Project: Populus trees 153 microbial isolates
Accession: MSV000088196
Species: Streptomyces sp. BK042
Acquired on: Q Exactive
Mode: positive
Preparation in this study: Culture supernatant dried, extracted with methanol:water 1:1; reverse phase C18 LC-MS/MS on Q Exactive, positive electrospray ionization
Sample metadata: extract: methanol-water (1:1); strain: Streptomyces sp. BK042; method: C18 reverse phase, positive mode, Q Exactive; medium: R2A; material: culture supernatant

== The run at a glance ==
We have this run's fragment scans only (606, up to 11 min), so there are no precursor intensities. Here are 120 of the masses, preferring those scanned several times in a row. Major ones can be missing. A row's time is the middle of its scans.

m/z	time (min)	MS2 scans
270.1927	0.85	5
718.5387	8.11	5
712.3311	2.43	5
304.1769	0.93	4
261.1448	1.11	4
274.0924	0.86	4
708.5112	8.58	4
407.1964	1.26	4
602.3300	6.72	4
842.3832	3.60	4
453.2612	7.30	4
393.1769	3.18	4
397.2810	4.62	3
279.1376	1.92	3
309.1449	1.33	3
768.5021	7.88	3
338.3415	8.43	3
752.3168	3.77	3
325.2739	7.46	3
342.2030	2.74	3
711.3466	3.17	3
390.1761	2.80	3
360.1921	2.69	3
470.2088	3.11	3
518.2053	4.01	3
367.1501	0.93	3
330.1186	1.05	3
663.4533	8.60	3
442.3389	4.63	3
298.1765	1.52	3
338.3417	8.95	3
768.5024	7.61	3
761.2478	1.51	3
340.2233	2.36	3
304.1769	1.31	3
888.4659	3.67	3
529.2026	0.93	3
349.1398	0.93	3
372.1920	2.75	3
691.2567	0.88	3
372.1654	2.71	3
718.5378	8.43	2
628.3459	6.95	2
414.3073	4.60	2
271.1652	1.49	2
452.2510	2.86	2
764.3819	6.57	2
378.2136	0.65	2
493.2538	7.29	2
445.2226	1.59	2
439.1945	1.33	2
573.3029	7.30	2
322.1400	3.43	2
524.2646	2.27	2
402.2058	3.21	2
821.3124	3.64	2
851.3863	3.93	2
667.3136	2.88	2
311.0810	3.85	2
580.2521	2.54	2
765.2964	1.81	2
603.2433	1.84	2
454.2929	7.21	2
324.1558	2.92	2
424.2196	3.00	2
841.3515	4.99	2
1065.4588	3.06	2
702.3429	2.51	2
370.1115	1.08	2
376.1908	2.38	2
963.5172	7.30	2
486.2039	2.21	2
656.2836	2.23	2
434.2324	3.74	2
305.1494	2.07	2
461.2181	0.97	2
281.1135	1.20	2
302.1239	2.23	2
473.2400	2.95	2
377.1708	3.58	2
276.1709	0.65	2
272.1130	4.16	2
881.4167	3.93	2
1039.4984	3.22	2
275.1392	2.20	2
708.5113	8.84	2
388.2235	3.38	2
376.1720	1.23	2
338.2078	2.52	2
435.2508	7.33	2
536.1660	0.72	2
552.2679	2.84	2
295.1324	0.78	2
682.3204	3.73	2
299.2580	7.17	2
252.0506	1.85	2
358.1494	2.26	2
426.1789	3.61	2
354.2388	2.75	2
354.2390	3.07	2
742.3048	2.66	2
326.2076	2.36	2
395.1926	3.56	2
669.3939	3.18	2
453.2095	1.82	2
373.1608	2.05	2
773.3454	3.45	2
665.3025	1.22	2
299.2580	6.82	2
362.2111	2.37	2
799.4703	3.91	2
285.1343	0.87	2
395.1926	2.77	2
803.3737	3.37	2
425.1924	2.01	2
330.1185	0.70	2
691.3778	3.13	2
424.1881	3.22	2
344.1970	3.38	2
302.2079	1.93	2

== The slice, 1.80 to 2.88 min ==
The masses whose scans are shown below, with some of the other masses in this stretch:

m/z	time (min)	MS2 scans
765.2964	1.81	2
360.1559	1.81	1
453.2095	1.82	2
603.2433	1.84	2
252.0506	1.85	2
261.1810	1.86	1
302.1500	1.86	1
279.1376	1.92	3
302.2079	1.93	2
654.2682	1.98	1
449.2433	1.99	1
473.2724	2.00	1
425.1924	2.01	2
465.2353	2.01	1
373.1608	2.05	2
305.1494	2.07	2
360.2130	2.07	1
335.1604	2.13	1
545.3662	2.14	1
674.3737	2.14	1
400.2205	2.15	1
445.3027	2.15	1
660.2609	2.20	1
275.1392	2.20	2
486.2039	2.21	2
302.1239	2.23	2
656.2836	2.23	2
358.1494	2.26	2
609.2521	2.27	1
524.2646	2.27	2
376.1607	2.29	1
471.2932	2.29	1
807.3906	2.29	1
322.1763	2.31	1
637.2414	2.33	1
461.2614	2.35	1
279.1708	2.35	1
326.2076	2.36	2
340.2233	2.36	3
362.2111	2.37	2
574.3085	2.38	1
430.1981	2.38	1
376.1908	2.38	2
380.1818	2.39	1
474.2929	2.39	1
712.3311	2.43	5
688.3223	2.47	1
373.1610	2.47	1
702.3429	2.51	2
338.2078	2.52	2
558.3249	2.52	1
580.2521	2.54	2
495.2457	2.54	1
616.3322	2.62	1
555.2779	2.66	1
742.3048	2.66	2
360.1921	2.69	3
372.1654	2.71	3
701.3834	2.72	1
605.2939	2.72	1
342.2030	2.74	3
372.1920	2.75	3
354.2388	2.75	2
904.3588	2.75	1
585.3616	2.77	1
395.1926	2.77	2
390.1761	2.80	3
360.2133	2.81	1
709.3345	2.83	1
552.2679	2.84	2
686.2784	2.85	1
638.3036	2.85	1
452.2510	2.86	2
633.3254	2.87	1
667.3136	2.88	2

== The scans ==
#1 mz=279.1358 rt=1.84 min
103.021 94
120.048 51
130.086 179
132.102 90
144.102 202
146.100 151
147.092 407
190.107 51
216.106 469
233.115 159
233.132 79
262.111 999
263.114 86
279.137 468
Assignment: Likely formula C11H22N2O4S ([M+H]+, ion C11H23N2O4S+). (p = 0.99)

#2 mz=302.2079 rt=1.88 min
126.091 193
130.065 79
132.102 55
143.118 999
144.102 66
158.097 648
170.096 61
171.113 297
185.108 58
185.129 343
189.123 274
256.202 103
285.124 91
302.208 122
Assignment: Likely formula C14H27N3O4 ([M+H]+, ion C14H28N3O4+). (p = 0.94)

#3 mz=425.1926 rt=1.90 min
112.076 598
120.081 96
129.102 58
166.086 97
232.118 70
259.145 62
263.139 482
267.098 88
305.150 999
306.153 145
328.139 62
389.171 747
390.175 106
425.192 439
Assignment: Peaks explained: 389.171 C20H25N2O6+, 305.150 C16H21N2O4+. Likely formula C20H28N2O8 ([M+H]+, ion C20H29N2O8+). (p = 0.98)

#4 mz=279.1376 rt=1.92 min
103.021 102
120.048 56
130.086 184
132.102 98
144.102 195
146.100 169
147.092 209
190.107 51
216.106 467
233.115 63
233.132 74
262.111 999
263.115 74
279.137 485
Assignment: Peaks explained: 262.111 C11H20NO4S+, 216.106 C10H18NO2S+, 147.092 C9H11N2+, 144.102 C7H14NO2+. Likely formula C11H22N2O4S ([M+H]+, ion C11H23N2O4S+). (p = 0.99)

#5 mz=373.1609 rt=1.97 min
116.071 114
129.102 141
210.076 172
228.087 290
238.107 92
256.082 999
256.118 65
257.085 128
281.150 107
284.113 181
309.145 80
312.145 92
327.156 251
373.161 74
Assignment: Assigned ions: 256.082 C11H14NO6+, 228.087 C10H14NO5+. Likely formula C16H24N2O8 ([M+H]+, ion C16H25N2O8+). (p = 0.95)

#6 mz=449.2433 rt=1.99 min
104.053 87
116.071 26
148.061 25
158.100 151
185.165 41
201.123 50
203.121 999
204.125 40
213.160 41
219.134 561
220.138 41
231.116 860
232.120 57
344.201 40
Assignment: Assigned product ions: 219.134 C9H19N2O4+, 203.121 C9H19N2OS+. Likely formula C19H36N4O6S ([M+H]+, ion C19H37N4O6S+). (p = 0.99)

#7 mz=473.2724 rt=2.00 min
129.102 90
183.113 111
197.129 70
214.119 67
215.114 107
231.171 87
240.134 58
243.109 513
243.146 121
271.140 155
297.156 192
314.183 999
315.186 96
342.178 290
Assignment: Likely formula C20H36N6O7 ([M+H]+, ion C20H37N6O7+). (p = 0.98)

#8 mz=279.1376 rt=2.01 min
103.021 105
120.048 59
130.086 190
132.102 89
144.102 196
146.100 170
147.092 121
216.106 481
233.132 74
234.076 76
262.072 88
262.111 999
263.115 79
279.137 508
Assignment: Assigned product ions: 262.111 C11H20NO4S+, 216.106 C10H18NO2S+, 144.102 C7H14NO2+. Ion formula C11H23N2O4S+; adduct and structure open. (p = 1.00)

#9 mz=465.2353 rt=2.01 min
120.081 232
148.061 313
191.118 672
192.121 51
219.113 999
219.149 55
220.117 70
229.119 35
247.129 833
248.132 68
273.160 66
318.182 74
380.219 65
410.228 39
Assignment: Likely formula C22H32N4O7 ([M+H]+, ion C22H33N4O7+). (p = 1.00).
Structure candidates for C22H32N4O7 [M+H]+, most likely first:
0.12 CC(N)C(=O)NC(Cc1ccccc1)C(=O)NC(C(=O)NC(CCC(=O)O)C(=O)O)C(C)C (in silico)
0.88 something else

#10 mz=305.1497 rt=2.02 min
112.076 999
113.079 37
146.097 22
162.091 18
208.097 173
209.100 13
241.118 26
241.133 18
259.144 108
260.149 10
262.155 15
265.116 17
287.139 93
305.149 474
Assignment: Likely formula C16H20N2O4 ([M+H]+, ion C16H21N2O4+). (p = 0.97).
Structure candidates for C16H20N2O4 [M+H]+, most likely first:
0.23 CC(=O)N1CCCC1C(=O)NC(Cc1ccccc1)C(=O)O
0.04 CC(=O)NC(Cc1ccccc1)C(=O)N1CCCC1C(=O)O
0.73 something else

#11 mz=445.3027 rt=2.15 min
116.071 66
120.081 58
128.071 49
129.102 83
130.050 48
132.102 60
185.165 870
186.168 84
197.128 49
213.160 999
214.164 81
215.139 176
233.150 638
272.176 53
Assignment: Likely formula C21H40N4O6 ([M+H]+, ion C21H41N4O6+). (p = 0.96)

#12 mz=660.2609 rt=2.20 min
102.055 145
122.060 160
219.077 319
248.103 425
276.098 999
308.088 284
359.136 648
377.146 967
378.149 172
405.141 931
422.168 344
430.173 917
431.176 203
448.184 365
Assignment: By mass alone: 122.060 C7H8NO+, 102.055 C4H8NO2+.

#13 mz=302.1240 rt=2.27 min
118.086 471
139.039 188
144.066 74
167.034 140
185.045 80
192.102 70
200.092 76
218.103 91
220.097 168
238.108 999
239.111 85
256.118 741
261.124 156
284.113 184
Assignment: Likely formula C13H19NO7 ([M+H]+, ion C13H20NO7+). (p = 0.98) Likely class: Carboxylic acids and derivatives.

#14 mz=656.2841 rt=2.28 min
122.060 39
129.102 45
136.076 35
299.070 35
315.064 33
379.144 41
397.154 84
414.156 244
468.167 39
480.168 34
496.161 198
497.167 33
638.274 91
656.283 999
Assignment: Best formula C31H38FN7O8 as [M+H]+; not identified further.

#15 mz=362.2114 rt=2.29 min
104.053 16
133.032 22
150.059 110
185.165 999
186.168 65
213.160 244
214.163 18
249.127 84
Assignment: Likely formula C16H31N3O4S ([M+H]+, ion C16H32N3O4S+). (p = 0.99)

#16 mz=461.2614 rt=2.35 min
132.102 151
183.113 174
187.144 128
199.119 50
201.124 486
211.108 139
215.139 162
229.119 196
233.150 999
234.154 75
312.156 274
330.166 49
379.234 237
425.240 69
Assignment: Likely formula C20H36N4O8 ([M+H]+, ion C20H37N4O8+). (p = 1.00)

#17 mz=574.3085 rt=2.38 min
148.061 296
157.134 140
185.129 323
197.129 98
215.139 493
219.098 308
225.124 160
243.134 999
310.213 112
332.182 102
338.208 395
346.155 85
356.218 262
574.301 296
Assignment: Likely formula C25H43N5O10 ([M+H]+, ion C25H44N5O10+). (p = 0.99)

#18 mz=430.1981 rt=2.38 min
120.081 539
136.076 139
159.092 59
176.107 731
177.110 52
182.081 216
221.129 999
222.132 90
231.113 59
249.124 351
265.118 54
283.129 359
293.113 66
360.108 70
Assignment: Likely formula C22H27N3O6 ([M+H]+, ion C22H28N3O6+). (p = 0.94).
Structure candidates for C22H27N3O6 [M+H]+, most likely first:
0.49 Phe-Thr-Tyr, CC(O)C(NC(=O)C(N)Cc1ccccc1)C(=O)NC(Cc1ccc(O)cc1)C(=O)O
0.51 something else

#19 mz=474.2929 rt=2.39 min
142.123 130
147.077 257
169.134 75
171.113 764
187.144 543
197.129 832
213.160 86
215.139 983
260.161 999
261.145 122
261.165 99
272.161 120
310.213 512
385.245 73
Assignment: Likely formula C21H39N5O7 ([M+H]+, ion C21H40N5O7+). (p = 0.98)

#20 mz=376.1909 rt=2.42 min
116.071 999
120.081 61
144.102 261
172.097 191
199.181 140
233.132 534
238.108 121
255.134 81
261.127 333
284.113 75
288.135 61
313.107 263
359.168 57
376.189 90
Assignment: Assigned ions: 233.132 C10H21N2O2S+, 116.071 C5H10NO2+. Likely formula C16H29N3O5S ([M+H]+, ion C16H30N3O5S+). (p = 0.98)

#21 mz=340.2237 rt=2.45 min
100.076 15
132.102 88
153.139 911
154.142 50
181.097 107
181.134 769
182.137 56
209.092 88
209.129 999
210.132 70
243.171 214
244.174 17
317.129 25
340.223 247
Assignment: Likely formula C17H29N3O4 ([M+H]+, ion C17H30N3O4+). (p = 0.98)

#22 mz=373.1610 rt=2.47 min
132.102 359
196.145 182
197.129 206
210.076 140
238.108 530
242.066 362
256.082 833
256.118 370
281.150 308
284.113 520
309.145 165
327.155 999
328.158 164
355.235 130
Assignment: Likely formula C16H24N2O8 ([M+H]+, ion C16H25N2O8+). (p = 0.95) Likely class: Carboxylic acids and derivatives.

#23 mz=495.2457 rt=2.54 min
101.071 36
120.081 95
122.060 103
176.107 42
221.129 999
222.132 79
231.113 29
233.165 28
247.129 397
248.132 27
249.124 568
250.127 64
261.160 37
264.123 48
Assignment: Ion formula C23H35N4O8+; adduct and structure open. (p = 1.00) Likely class: Polypeptides.

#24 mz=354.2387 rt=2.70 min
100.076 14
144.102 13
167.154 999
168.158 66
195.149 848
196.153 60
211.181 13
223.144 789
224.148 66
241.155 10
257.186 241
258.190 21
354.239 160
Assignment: Likely formula C18H31N3O4 ([M+H]+, ion C18H32N3O4+). (p = 0.92)

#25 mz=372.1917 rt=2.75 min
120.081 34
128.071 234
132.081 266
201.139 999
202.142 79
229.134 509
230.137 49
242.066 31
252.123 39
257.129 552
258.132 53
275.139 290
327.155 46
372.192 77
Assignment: Likely formula C20H25N3O4 ([M+H]+, ion C20H26N3O4+). (p = 0.98)

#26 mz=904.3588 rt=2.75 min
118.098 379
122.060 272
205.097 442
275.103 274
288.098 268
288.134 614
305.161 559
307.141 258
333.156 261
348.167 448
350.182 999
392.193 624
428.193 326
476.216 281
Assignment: By mass alone: 122.060 C7H8NO+, 118.098 C4H12N3O+.

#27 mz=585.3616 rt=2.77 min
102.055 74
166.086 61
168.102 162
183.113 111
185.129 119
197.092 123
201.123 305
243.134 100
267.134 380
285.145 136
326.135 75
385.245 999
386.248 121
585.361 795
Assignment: Formula C27H48N6O8, ion [M+H]+. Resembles dehydroxynocardamine (O=C1CCC(=O)NCCCCCN(O)C(=O)CCC(=O)NCCCCCN(O)C(=O)CCC(=O)NCCCCCN1) but not peak for peak; possibly an isomer.

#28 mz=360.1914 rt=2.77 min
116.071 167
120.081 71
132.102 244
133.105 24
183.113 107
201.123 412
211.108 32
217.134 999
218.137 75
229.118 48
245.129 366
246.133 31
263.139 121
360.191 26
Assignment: Likely formula C19H25N3O4 ([M+H]+, ion C19H26N3O4+). (p = 0.96). Likely class: Polypeptides.
Structure candidates for C19H25N3O4 [M+H]+, most likely first:
0.46 Pro-Phe-Pro, O=C(NC(Cc1ccccc1)C(=O)N1CCCC1C(=O)O)C1CCCN1
0.19 Phe-Pro-Pro, NC(Cc1ccccc1)C(=O)N1CCCC1C(=O)N1CCCC1C(=O)O
0.35 something else

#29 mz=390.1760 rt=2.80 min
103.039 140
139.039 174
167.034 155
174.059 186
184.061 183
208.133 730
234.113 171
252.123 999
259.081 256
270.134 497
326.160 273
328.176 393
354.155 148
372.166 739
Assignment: Ion formula C17H28NO9+; adduct and structure open. (p = 0.99)

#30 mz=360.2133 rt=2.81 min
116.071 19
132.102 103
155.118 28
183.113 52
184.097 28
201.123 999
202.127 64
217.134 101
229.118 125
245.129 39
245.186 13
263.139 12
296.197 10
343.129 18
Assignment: Likely formula C16H29N3O6 ([M+H]+, ion C16H30N3O6+). (p = 0.99)

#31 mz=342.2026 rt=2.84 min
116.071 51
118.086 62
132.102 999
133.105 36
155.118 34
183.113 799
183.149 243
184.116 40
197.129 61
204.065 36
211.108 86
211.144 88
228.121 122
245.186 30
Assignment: Peaks explained: 183.113 C9H15N2O2+, 132.102 C6H14NO2+. Likely formula C16H27N3O5 ([M+H]+, ion C16H28N3O5+). (p = 0.80)

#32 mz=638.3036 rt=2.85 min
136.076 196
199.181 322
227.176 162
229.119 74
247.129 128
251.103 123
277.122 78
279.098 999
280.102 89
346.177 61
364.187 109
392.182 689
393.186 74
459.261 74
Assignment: Ion formula probably C29H44N5O11+. A better scan would help confirm this. (p = 0.66)

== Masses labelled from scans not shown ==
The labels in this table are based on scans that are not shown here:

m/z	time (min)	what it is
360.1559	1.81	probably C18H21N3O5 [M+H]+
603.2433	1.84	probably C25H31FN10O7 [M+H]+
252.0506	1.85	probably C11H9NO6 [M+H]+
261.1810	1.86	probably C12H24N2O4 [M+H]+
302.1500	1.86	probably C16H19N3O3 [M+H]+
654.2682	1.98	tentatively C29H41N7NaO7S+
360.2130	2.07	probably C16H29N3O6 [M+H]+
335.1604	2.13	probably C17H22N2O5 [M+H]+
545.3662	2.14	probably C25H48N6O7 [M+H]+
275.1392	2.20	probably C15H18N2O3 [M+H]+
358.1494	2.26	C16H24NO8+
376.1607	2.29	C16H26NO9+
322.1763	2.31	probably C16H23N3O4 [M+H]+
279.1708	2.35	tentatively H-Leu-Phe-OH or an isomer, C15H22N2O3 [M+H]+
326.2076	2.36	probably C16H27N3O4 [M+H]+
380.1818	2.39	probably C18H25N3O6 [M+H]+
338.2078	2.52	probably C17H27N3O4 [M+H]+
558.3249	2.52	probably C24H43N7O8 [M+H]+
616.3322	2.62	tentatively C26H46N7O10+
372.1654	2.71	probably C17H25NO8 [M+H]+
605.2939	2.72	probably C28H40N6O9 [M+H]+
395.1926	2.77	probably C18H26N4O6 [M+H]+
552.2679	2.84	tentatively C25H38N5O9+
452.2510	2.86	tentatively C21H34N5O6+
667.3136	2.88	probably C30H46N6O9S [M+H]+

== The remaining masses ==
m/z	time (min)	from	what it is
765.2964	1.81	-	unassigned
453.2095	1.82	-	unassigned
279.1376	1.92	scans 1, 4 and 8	probably C11H22N2O4S [M+H]+
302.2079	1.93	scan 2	probably C14H27N3O4 [M+H]+
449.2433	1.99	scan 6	probably C19H36N4O6S [M+H]+
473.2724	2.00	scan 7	probably C20H36N6O7 [M+H]+
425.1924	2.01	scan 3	probably C20H28N2O8 [M+H]+
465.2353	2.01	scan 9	probably C22H32N4O7 [M+H]+
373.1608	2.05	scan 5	probably C16H24N2O8 [M+H]+
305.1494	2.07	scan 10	probably C16H20N2O4 [M+H]+
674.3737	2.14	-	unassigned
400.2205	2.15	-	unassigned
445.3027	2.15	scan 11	probably C21H40N4O6 [M+H]+
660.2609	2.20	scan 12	unassigned
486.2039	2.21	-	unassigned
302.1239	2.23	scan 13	probably C13H19NO7 [M+H]+
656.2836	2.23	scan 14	probably C31H38FN7O8 [M+H]+
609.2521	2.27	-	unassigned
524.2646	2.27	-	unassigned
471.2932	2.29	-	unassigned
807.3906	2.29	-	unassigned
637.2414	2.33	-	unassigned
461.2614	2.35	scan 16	probably C20H36N4O8 [M+H]+
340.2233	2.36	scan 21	probably C17H29N3O4 [M+H]+
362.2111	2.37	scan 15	probably C16H31N3O4S [M+H]+
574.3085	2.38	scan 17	probably C25H43N5O10 [M+H]+
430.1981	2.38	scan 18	probably C22H27N3O6 [M+H]+
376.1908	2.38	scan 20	probably C16H29N3O5S [M+H]+
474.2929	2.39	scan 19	probably C21H39N5O7 [M+H]+
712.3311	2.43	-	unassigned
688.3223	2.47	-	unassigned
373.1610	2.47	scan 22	probably C16H24N2O8 [M+H]+
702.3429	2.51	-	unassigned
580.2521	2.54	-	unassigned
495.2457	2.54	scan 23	C23H35N4O8+
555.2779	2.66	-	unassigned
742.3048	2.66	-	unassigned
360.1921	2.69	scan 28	probably C19H25N3O4 [M+H]+
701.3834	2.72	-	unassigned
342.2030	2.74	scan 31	probably C16H27N3O5 [M+H]+
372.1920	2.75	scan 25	probably C20H25N3O4 [M+H]+
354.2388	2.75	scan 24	probably C18H31N3O4 [M+H]+
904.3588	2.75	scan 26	unassigned
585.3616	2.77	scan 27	tentatively dehydroxynocardamine or an isomer, C27H48N6O8 [M+H]+
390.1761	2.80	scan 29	C17H28NO9+
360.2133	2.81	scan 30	probably C16H29N3O6 [M+H]+
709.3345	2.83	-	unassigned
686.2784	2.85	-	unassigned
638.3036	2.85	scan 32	tentatively C29H44N5O11+
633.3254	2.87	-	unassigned